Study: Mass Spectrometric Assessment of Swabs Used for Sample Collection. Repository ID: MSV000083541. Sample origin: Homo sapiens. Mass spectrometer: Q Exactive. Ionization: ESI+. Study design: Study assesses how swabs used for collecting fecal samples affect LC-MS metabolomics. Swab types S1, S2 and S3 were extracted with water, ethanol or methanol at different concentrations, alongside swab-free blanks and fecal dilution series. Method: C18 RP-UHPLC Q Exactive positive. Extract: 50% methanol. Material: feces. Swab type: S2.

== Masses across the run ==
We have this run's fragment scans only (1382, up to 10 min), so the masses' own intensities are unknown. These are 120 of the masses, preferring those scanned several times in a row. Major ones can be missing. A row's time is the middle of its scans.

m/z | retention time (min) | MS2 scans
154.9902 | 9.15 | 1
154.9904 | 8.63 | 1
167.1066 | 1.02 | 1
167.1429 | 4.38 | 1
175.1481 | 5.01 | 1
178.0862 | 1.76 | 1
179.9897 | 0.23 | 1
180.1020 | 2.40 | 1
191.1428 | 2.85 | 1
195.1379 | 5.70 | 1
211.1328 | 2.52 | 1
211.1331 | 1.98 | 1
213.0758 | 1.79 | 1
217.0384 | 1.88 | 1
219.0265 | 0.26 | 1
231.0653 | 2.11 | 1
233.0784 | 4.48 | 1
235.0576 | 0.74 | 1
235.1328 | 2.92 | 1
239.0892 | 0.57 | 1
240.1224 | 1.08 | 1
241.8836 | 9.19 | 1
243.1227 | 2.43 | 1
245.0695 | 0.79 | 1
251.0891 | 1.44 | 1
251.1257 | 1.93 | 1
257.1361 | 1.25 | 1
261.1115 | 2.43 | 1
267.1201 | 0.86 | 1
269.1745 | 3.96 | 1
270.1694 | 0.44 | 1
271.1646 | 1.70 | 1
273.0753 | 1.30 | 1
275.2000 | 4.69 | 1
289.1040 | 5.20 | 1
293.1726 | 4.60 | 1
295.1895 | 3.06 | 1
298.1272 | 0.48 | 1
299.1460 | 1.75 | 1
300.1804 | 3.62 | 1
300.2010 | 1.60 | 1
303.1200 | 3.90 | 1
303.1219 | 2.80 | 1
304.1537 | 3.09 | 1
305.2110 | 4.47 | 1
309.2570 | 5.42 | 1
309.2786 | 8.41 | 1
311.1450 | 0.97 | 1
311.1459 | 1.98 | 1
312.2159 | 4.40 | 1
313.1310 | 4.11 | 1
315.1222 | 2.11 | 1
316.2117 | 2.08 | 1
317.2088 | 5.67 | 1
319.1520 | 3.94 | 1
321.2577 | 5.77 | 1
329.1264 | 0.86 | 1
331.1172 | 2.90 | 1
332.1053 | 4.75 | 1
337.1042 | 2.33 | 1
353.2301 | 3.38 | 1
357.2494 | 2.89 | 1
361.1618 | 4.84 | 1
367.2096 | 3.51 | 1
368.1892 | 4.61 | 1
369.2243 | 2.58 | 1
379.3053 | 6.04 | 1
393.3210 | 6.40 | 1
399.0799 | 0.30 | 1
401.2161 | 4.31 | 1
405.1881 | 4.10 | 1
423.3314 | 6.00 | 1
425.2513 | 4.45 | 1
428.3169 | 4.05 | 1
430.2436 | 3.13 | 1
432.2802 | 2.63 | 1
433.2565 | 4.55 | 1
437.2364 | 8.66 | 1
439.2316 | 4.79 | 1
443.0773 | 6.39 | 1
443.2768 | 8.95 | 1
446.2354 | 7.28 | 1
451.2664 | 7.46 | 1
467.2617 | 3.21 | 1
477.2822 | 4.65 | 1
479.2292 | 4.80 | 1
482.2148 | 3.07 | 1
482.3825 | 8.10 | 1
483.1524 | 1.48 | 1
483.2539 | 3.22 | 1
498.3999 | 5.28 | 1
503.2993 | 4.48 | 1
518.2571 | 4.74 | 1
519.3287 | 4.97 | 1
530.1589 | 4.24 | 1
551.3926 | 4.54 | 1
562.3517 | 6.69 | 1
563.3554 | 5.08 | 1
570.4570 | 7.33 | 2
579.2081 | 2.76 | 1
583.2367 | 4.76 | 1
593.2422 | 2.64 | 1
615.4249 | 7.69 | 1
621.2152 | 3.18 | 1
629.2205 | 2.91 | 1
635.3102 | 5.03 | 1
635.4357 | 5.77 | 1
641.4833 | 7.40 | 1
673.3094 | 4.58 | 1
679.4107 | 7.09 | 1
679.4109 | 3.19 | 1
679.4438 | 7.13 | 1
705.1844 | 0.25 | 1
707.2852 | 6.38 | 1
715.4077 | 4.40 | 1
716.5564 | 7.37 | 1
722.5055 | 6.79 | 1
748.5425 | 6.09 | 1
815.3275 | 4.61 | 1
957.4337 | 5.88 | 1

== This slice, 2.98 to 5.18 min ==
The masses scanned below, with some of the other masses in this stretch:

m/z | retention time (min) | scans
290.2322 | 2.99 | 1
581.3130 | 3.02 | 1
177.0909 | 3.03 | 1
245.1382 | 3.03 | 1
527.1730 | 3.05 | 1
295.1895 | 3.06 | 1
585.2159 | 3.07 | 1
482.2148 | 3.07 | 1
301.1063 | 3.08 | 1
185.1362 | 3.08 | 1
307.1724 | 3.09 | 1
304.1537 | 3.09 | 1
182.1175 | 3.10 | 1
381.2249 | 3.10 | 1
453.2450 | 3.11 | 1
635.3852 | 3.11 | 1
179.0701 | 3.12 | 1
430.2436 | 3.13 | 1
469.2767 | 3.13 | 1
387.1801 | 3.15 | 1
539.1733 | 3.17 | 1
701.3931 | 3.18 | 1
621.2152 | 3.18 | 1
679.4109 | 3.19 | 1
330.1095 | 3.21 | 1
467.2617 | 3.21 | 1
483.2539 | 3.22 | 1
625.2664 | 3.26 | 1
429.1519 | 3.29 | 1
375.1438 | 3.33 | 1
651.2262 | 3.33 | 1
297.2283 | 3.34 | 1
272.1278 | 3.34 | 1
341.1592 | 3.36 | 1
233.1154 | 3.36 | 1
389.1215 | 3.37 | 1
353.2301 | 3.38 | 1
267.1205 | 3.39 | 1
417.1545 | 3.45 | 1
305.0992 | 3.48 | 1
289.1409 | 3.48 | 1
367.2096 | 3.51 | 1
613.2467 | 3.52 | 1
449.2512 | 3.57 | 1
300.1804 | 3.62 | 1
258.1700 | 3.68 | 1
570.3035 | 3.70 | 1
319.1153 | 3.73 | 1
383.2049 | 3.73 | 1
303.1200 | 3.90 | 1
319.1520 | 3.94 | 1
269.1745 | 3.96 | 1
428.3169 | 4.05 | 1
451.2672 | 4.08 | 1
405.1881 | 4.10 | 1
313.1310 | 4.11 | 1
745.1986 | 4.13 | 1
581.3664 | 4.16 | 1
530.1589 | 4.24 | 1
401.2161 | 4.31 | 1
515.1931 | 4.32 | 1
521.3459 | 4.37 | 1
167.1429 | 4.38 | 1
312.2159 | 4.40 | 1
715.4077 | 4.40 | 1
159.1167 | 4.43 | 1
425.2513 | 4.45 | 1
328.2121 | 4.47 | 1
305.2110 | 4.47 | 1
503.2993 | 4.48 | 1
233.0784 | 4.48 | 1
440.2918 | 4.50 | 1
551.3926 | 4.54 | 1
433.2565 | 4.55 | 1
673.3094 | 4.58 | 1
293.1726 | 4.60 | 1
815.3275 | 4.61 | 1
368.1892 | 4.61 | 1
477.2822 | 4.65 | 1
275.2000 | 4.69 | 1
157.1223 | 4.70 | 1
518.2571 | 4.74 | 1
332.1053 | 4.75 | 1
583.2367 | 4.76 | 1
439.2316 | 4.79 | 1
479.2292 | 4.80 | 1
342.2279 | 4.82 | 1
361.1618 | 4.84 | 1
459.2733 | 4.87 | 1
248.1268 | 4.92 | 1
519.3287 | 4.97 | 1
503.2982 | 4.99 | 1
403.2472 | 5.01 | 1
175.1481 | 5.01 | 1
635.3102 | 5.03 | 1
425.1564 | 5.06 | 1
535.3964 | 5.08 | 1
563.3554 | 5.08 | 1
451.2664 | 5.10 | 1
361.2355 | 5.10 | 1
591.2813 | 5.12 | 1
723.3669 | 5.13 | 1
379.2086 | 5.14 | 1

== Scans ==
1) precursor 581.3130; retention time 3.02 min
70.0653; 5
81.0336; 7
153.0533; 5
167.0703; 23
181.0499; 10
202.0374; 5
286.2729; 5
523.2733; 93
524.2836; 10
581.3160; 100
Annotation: Ion formula probably C25H50NaO13+. This ion alone may not settle the call.
Peaks:
81.0336 = C5H5O+
153.0533 = C6H10NaO3+
167.0703 = C9H11O3+
181.0499 = C9H9O4+
581.3160 = C25H50NaO13+ (precursor)

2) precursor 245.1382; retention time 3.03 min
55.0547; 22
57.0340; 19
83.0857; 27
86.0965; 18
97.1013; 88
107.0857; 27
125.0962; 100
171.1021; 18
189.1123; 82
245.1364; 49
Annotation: Losses from the precursor: C6H10O5 to 83.0857. Low-mass fragments fit 171.1021 C9H15O3+, 125.0962 C8H13O+, 107.0857 C8H11+, 97.1013 C7H13+, 86.0965 C5H12N+, 83.0857 C6H11+, 57.0340 C3H5O+, 55.0547 C4H7+.

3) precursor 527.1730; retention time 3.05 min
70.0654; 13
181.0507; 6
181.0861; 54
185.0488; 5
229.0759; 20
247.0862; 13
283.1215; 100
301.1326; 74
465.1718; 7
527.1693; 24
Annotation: Low-mass fragments fit 70.0654 C4H8N+.

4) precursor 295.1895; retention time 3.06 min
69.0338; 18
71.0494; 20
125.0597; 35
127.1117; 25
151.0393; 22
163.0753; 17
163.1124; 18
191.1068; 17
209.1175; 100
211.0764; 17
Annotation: Low-mass fragments fit 163.1124 C11H15O+, 127.1117 C8H15O+, 125.0597 C7H9O2+, 71.0494 C4H7O+, 69.0338 C4H5O+.

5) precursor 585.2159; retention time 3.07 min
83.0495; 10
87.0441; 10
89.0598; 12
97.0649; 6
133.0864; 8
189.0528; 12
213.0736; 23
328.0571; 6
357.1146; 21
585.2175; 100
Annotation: C25H38NaO14+; most likely C25H38O14 as [M+Na]+. No structure assigned. This scan alone may not settle the call.
Peaks:
83.0495 = C5H7O+
87.0441 = C4H7O2+
89.0598 = C4H9O2+
97.0649 = C6H9O+
133.0864 = C6H13O3+
189.0528 = C9H10NaO3+
213.0736 = C8H14NaO5+
357.1146 = C14H22NaO9+
585.2175 = C25H38NaO14+ (precursor)
Structure candidates for C25H38O14 [M+Na]+, most likely first:
0.15 CCOC(=O)CC(C)(O)CC(=O)OCC1OC(Oc2c(OC)cc(CC(O)CO)cc2OC)C(O)C(O)C1O (in silico)
0.85 not listed

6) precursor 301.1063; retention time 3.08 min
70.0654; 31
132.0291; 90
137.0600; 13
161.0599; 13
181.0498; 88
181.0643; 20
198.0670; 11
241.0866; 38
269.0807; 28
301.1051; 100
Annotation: Losses from the precursor: CH4O to 269.0807, C2H4O2 to 241.0866. Low-mass fragments fit 70.0654 C4H8N+.

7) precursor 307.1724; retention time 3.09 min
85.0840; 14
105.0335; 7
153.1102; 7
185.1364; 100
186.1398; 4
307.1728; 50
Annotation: Formula candidates: C18H27O2S+, score 0.56. If right, neutral C18H26O2S, [M+H]+. Under C18H27O2S+: fragments: 185.1364 C11H21S+, 105.0335 C7H5O+.

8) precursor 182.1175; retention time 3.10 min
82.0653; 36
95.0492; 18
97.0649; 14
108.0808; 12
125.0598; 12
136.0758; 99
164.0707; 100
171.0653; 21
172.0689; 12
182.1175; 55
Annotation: The ion is C10H16NO2+.
Peaks:
82.0653 = C5H8N+
95.0492 = C6H7O+ (loss of C4H9NO)
97.0649 = C6H9O+ (loss of C4H7NO)
108.0808 = C7H10N+ (loss of C3H6O2)
125.0598 = C7H9O2+ (loss of C3H7N)
136.0758 = C8H10NO+ (loss of C2H6O)
182.1175 = C10H16NO2+ (precursor)

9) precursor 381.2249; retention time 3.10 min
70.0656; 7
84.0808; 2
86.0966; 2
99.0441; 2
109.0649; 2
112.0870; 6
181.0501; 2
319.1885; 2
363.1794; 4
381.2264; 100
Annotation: Low-mass fragments fit 112.0870 C5H10N3+, 109.0649 C7H9O+, 99.0441 C5H7O2+, 86.0966 C5H12N+, 84.0808 C5H10N+, 70.0656 C4H8N+.

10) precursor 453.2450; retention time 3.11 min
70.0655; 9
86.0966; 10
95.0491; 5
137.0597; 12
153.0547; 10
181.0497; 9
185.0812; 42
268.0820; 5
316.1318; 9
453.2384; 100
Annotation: Low-mass fragments fit 153.0547 C8H9O3+, 95.0491 C6H7O+, 86.0966 C5H12N+, 70.0655 C4H8N+.

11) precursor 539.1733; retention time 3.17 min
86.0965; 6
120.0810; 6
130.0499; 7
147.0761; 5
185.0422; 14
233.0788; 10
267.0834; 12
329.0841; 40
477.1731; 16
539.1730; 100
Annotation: Low-mass fragments fit 147.0761 C5H11N2O3+, 130.0499 C5H8NO3+, 120.0810 C8H10N+, 86.0965 C5H12N+.

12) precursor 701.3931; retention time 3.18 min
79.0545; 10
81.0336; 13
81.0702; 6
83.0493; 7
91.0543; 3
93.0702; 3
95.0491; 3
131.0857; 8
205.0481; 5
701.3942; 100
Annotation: Tentatively HO-PEG15-OH, OCCOCCOCCOCCOCCOCCOCCOCCOCCOCCOCCOCCOCCOCCOCCO or a related isomer (C30H62O16, [M+Na]+). This ion alone may not settle the call.
Peaks:
79.0545 = C6H7+
81.0336 = C5H5O+
81.0702 = C6H9+
83.0493 = C5H7O+
91.0543 = C7H7+
93.0702 = C7H9+
95.0491 = C6H7O+
131.0857 = C10H11+
701.3942 = C30H62NaO16+ (precursor)

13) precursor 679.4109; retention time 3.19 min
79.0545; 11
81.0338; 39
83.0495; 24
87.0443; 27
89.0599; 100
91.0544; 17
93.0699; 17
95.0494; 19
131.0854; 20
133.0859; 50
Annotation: Comes out with scan 12, and the two masses fit one molecule, C30H62O16, as [M+Na]+ there and [M+H]+ here. [M+H]+ of C30H62O16; best candidate, uncertain: HO-PEG15-OH, OCCOCCOCCOCCOCCOCCOCCOCCOCCOCCOCCOCCOCCOCCOCCO.
Peaks:
79.0545 = C6H7+
81.0338 = C5H5O+
83.0495 = C5H7O+
87.0443 = C4H7O2+
89.0599 = C4H9O2+
91.0544 = C7H7+
93.0699 = C7H9+
95.0494 = C6H7O+
131.0854 = C10H11+
133.0859 = C6H13O3+
Structure candidates for C30H62O16 [M+H]+, most likely first:
0.55 HO-PEG15-OH, OCCOCCOCCOCCOCCOCCOCCOCCOCCOCCOCCOCCOCCOCCOCCO
0.45 not listed

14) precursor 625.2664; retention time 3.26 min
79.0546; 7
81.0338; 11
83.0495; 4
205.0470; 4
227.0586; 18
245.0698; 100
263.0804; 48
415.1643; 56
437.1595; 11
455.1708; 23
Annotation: Low-mass fragments fit 81.0338 C5H5O+, 79.0546 C6H7+.

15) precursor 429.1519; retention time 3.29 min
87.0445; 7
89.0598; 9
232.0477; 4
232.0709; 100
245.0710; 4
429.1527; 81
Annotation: [M+Na]+ of C21H26O8; best candidate, uncertain: COc1cc(C(O)C(CO)Oc2c(OC)cc(C=CCO)cc2OC)ccc1O.
Peaks:
87.0445 = C4H7O2+
89.0598 = C4H9O2+
232.0709 = C11H13NaO4+•
429.1527 = C21H26NaO8+ (precursor)
Structure candidates for C21H26O8 [M+Na]+, most likely first:
0.54 COc1cc(C(O)C(CO)Oc2c(OC)cc(C=CCO)cc2OC)ccc1O
0.04 COc1ccc(C(O)C(CO)Oc2c(OC)cc(C=CCO)cc2OC)cc1O
0.42 not listed

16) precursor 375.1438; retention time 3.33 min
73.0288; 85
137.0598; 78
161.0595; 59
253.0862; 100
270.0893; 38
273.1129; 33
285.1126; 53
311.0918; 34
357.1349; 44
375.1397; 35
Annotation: Tentatively COc1cc(C2Oc3c(OC)cc(C(=O)CCO)cc3C2CO)ccc1O or a related isomer (C20H22O7, [M+H]+).
Peaks:
73.0288 = C3H5O2+
137.0598 = C8H9O2+
161.0595 = C10H9O2+
253.0862 = C16H13O3+
270.0893 = C16H14O4+•
273.1129 = C16H17O4+
285.1126 = C17H17O4+ (loss of C3H6O3)
311.0918 = C18H15O5+
357.1349 = C20H21O6+ (loss of H2O)
375.1397 = C20H23O7+ (precursor)
Structure candidates for C20H22O7 [M+H]+, most likely first:
0.36 COc1cc(C2Oc3c(OC)cc(C(=O)CCO)cc3C2CO)ccc1O
0.64 not listed

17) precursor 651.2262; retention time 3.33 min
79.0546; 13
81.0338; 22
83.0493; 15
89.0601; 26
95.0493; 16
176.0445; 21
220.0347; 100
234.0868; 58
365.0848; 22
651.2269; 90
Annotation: Formula candidates: C29H40NaO15+, score 0.19. Low-mass fragments fit 95.0493 C6H7O+, 89.0601 C4H9O2+, 83.0493 C5H7O+, 81.0338 C5H5O+, 79.0546 C6H7+.

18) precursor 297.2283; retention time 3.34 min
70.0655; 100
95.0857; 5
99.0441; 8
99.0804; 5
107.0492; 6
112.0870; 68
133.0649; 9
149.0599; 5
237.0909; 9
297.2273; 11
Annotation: Formula candidates: C15H29N4O2+, score 0.36. Low-mass fragments fit 112.0870 C5H10N3+, 95.0857 C7H11+, 70.0655 C4H8N+.

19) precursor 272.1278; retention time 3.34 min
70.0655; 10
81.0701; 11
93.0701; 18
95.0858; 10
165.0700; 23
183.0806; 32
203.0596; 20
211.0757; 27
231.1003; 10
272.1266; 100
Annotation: Formula candidates: C16H18NO3+, score 0.81. If right, neutral C16H17NO3, [M+H]+. Under C16H18NO3+: assigned product ions: 211.0757 C14H11O2+, 183.0806 C13H11O+, 165.0700 C13H9+, 95.0858 C7H11+, 93.0701 C7H9+, 81.0701 C6H9+, 70.0655 C4H8N+.

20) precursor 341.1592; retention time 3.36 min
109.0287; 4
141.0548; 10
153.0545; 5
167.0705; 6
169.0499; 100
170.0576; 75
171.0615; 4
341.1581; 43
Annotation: Formula candidates: C17H25O7+, score 0.86. If right, neutral C17H24O7, [M+H]+. Under C17H25O7+: peaks explained: 169.0499 C8H9O4+, 167.0705 C9H11O3+, 153.0545 C8H9O3+, 141.0548 C7H9O3+, 109.0287 C6H5O2+.

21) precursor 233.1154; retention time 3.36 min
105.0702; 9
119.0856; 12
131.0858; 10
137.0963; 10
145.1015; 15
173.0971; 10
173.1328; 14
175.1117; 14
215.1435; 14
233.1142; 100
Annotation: C12H18NaO3+; most likely C12H18O3 as [M+Na]+. No structure assigned.
Peaks:
105.0702 = C8H9+
119.0856 = C9H11+
131.0858 = C10H11+
137.0963 = C9H13O+ (loss of C3H5NaO2)
145.1015 = C11H13+
173.0971 = C12H13O+
175.1117 = C12H15O+
233.1142 = C12H18NaO3+ (precursor)

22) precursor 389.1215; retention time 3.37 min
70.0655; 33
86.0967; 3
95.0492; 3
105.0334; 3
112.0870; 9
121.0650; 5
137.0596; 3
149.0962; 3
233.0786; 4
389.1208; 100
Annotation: Low-mass fragments fit 149.0962 C10H13O+, 121.0650 C8H9O+, 112.0870 C5H10N3+, 95.0492 C6H7O+, 86.0967 C5H12N+, 70.0655 C4H8N+.

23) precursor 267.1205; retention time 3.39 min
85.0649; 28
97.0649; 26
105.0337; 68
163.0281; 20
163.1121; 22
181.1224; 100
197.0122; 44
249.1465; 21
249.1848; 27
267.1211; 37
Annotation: Ion formula probably C12H20NaO5+. This scan alone may not settle the call.
Peaks:
85.0649 = C5H9O+
97.0649 = C6H9O+
105.0337 = C7H5O+
163.1121 = C11H15O+
181.1224 = C11H17O2+ (loss of CH3NaO3)
267.1211 = C12H20NaO5+ (precursor)

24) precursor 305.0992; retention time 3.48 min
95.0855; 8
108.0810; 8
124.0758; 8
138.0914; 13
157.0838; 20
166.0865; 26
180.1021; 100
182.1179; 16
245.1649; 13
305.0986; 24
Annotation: Low-mass fragments fit 138.0914 C8H12NO+, 124.0758 C7H10NO+, 108.0810 C7H10N+, 95.0855 C7H11+.

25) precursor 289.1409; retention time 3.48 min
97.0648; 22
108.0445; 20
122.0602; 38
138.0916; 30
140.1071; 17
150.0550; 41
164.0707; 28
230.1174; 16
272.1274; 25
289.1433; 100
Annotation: Low-mass fragments fit 140.1071 C8H14NO+, 138.0916 C8H12NO+, 122.0602 C7H8NO+, 108.0445 C6H6NO+, 97.0648 C6H9O+.

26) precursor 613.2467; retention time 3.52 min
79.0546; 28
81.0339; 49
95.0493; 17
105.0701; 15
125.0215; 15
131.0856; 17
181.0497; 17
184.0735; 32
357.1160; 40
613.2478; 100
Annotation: Low-mass fragments fit 131.0856 C10H11+, 105.0701 C8H9+, 95.0493 C6H7O+, 81.0339 C5H5O+, 79.0546 C6H7+.

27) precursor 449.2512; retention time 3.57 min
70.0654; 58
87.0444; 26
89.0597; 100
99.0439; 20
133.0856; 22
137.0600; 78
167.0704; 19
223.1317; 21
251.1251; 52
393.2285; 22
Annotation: Low-mass fragments fit 99.0439 C5H7O2+, 89.0597 C4H9O2+, 87.0444 C4H7O2+, 70.0654 C4H8N+.

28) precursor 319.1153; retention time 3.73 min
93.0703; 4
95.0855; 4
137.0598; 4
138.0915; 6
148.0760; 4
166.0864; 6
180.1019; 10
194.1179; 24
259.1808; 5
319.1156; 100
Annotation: Low-mass fragments fit 138.0915 C8H12NO+, 95.0855 C7H11+, 93.0703 C7H9+.

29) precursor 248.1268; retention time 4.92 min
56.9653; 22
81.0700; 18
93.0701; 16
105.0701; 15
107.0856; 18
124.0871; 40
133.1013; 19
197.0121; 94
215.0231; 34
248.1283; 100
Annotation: Low-mass fragments fit 133.1013 C10H13+, 124.0871 C6H10N3+, 107.0856 C8H11+, 105.0701 C8H9+, 93.0701 C7H9+, 81.0700 C6H9+.

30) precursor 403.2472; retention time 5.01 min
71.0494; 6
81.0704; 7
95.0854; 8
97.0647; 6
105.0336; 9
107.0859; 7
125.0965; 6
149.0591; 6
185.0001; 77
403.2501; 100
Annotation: Ion formula probably C24H35O5+.

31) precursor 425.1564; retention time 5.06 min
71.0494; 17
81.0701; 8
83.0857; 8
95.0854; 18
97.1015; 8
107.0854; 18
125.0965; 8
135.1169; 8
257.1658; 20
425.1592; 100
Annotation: Ion formula probably C22H26NaO7+. This scan alone may not settle the call.
Peaks:
71.0494 = C4H7O+
81.0701 = C6H9+
83.0857 = C6H11+
95.0854 = C7H11+
97.1015 = C7H13+
107.0854 = C8H11+
125.0965 = C8H13O+
135.1169 = C10H15+
425.1592 = C22H26NaO7+ (precursor)

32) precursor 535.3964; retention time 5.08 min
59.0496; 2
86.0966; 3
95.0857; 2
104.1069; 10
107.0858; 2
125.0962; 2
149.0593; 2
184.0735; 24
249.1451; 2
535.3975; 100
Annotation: Low-mass fragments fit 125.0962 C8H13O+, 107.0858 C8H11+, 104.1069 C5H14NO+, 95.0857 C7H11+, 86.0966 C5H12N+, 59.0496 C3H7O+.

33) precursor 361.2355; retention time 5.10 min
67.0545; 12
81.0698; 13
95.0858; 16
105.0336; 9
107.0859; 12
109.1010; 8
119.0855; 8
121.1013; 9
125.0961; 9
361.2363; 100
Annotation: Ion formula probably C22H33O4+.
Peaks:
67.0545 = C5H7+
81.0698 = C6H9+
95.0858 = C7H11+
105.0336 = C7H5O+
107.0859 = C8H11+
109.1010 = C8H13+
119.0855 = C9H11+
121.1013 = C9H13+
125.0961 = C8H13O+
361.2363 = C22H33O4+ (precursor)

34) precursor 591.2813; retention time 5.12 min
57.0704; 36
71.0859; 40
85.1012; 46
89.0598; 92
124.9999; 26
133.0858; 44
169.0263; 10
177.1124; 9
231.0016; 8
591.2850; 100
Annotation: Low-mass fragments fit 133.0858 C6H13O3+, 89.0598 C4H9O2+, 85.1012 C6H13+, 71.0859 C5H11+, 57.0704 C4H9+.

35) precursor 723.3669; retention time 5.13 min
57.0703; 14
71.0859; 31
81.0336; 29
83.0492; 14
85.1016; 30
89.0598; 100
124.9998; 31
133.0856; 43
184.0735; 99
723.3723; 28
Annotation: Low-mass fragments fit 89.0598 C4H9O2+, 85.1016 C6H13+, 83.0492 C5H7O+, 81.0336 C5H5O+, 71.0859 C5H11+, 57.0703 C4H9+.

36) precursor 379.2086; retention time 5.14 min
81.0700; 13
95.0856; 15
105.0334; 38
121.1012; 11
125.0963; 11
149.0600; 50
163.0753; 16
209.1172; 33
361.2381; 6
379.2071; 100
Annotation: Formula candidates: C19H32NaO6+, score 0.11. Low-mass fragments fit 125.0963 C8H13O+, 121.1012 C9H13+, 95.0856 C7H11+, 81.0700 C6H9+.

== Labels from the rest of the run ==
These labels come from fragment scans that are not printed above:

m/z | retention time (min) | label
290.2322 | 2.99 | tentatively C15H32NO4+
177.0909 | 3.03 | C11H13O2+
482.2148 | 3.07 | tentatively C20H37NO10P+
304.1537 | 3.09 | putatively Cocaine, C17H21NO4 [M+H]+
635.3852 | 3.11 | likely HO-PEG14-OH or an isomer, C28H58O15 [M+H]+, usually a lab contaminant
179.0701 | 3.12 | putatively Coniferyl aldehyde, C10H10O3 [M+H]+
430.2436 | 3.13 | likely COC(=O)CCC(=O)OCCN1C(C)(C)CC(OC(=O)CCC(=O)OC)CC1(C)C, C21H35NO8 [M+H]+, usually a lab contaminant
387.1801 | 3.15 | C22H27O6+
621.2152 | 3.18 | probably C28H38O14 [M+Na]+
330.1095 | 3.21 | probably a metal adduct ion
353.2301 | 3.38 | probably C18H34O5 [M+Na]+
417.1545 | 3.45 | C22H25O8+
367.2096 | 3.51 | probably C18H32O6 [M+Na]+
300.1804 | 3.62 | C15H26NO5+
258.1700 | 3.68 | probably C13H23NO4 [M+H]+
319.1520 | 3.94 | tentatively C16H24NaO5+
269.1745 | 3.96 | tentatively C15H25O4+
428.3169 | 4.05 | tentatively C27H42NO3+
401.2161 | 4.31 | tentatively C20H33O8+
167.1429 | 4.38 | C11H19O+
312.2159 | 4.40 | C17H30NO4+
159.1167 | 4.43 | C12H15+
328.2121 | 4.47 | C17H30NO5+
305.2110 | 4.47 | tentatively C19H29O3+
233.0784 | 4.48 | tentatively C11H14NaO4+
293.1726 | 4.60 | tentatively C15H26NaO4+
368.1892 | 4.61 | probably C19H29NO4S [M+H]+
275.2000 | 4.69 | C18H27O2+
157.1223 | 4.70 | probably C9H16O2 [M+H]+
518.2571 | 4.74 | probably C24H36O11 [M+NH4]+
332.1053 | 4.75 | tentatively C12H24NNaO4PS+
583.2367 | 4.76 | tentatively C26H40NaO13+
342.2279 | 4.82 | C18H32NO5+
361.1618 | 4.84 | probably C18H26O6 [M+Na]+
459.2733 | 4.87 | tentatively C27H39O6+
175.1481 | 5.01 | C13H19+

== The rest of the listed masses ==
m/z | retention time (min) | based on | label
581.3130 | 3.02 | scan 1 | tentatively C25H50NaO13+
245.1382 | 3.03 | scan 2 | unknown
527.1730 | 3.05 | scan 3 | unknown
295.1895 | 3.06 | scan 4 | unknown
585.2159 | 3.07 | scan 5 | probably C25H38O14 [M+Na]+
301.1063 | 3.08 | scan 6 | unknown
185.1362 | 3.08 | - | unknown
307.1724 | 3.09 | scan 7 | unknown
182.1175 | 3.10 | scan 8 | C10H16NO2+
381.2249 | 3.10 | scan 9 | unknown
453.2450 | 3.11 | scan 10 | unknown
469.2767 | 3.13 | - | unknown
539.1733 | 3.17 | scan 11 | unknown
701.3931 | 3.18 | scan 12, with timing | probably [M+Na]+ of the molecule that gives 679.4109 (tentatively HO-PEG15-OH), usually a lab contaminant
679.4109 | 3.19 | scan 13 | tentatively HO-PEG15-OH, C30H62O16 [M+H]+, usually a lab contaminant
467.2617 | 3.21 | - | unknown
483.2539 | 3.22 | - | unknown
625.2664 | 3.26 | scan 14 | unknown
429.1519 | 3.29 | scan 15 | tentatively COc1cc(C(O)C(CO)Oc2c(OC)cc(C=CCO)cc2OC)ccc1O, C21H26O8 [M+Na]+
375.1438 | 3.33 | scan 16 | tentatively COc1cc(C2Oc3c(OC)cc(C(=O)CCO)cc3C2CO)ccc1O or an isomer, C20H22O7 [M+H]+
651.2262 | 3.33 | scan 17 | unknown
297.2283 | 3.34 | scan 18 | unknown
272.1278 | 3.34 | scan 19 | unknown
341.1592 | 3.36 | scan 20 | unknown
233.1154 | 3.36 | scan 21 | probably C12H18O3 [M+Na]+
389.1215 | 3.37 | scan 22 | unknown
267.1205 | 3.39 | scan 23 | tentatively C12H20NaO5+
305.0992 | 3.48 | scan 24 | unknown
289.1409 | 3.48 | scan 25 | unknown
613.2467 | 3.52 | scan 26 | unknown
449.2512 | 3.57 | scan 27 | unknown
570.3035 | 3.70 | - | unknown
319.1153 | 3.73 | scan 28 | unknown
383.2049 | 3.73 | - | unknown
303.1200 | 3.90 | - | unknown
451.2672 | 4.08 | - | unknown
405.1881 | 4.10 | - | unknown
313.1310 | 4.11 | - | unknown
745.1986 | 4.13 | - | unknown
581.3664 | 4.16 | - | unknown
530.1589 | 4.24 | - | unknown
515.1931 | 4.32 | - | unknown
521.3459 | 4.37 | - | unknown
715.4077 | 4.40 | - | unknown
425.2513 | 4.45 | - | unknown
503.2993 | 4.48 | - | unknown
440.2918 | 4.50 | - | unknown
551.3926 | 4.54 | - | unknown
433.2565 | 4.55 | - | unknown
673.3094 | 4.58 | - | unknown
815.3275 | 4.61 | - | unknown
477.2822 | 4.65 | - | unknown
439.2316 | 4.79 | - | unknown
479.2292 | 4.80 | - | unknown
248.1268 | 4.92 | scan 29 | unknown
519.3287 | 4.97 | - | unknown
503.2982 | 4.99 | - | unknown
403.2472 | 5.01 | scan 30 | tentatively C24H35O5+
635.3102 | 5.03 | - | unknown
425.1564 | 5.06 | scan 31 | tentatively C22H26NaO7+
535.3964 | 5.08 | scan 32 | unknown
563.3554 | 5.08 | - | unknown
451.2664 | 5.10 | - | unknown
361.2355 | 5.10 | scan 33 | tentatively C22H33O4+
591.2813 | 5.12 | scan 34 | unknown
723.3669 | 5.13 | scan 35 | unknown
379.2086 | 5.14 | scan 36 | unknown

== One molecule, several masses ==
- At 3.19 min, 2 masses probably come from one molecule, tentatively HO-PEG15-OH (C30H62O16), usually a lab contaminant: 679.4109 [M+H]+ and 701.3931 [M+Na]+.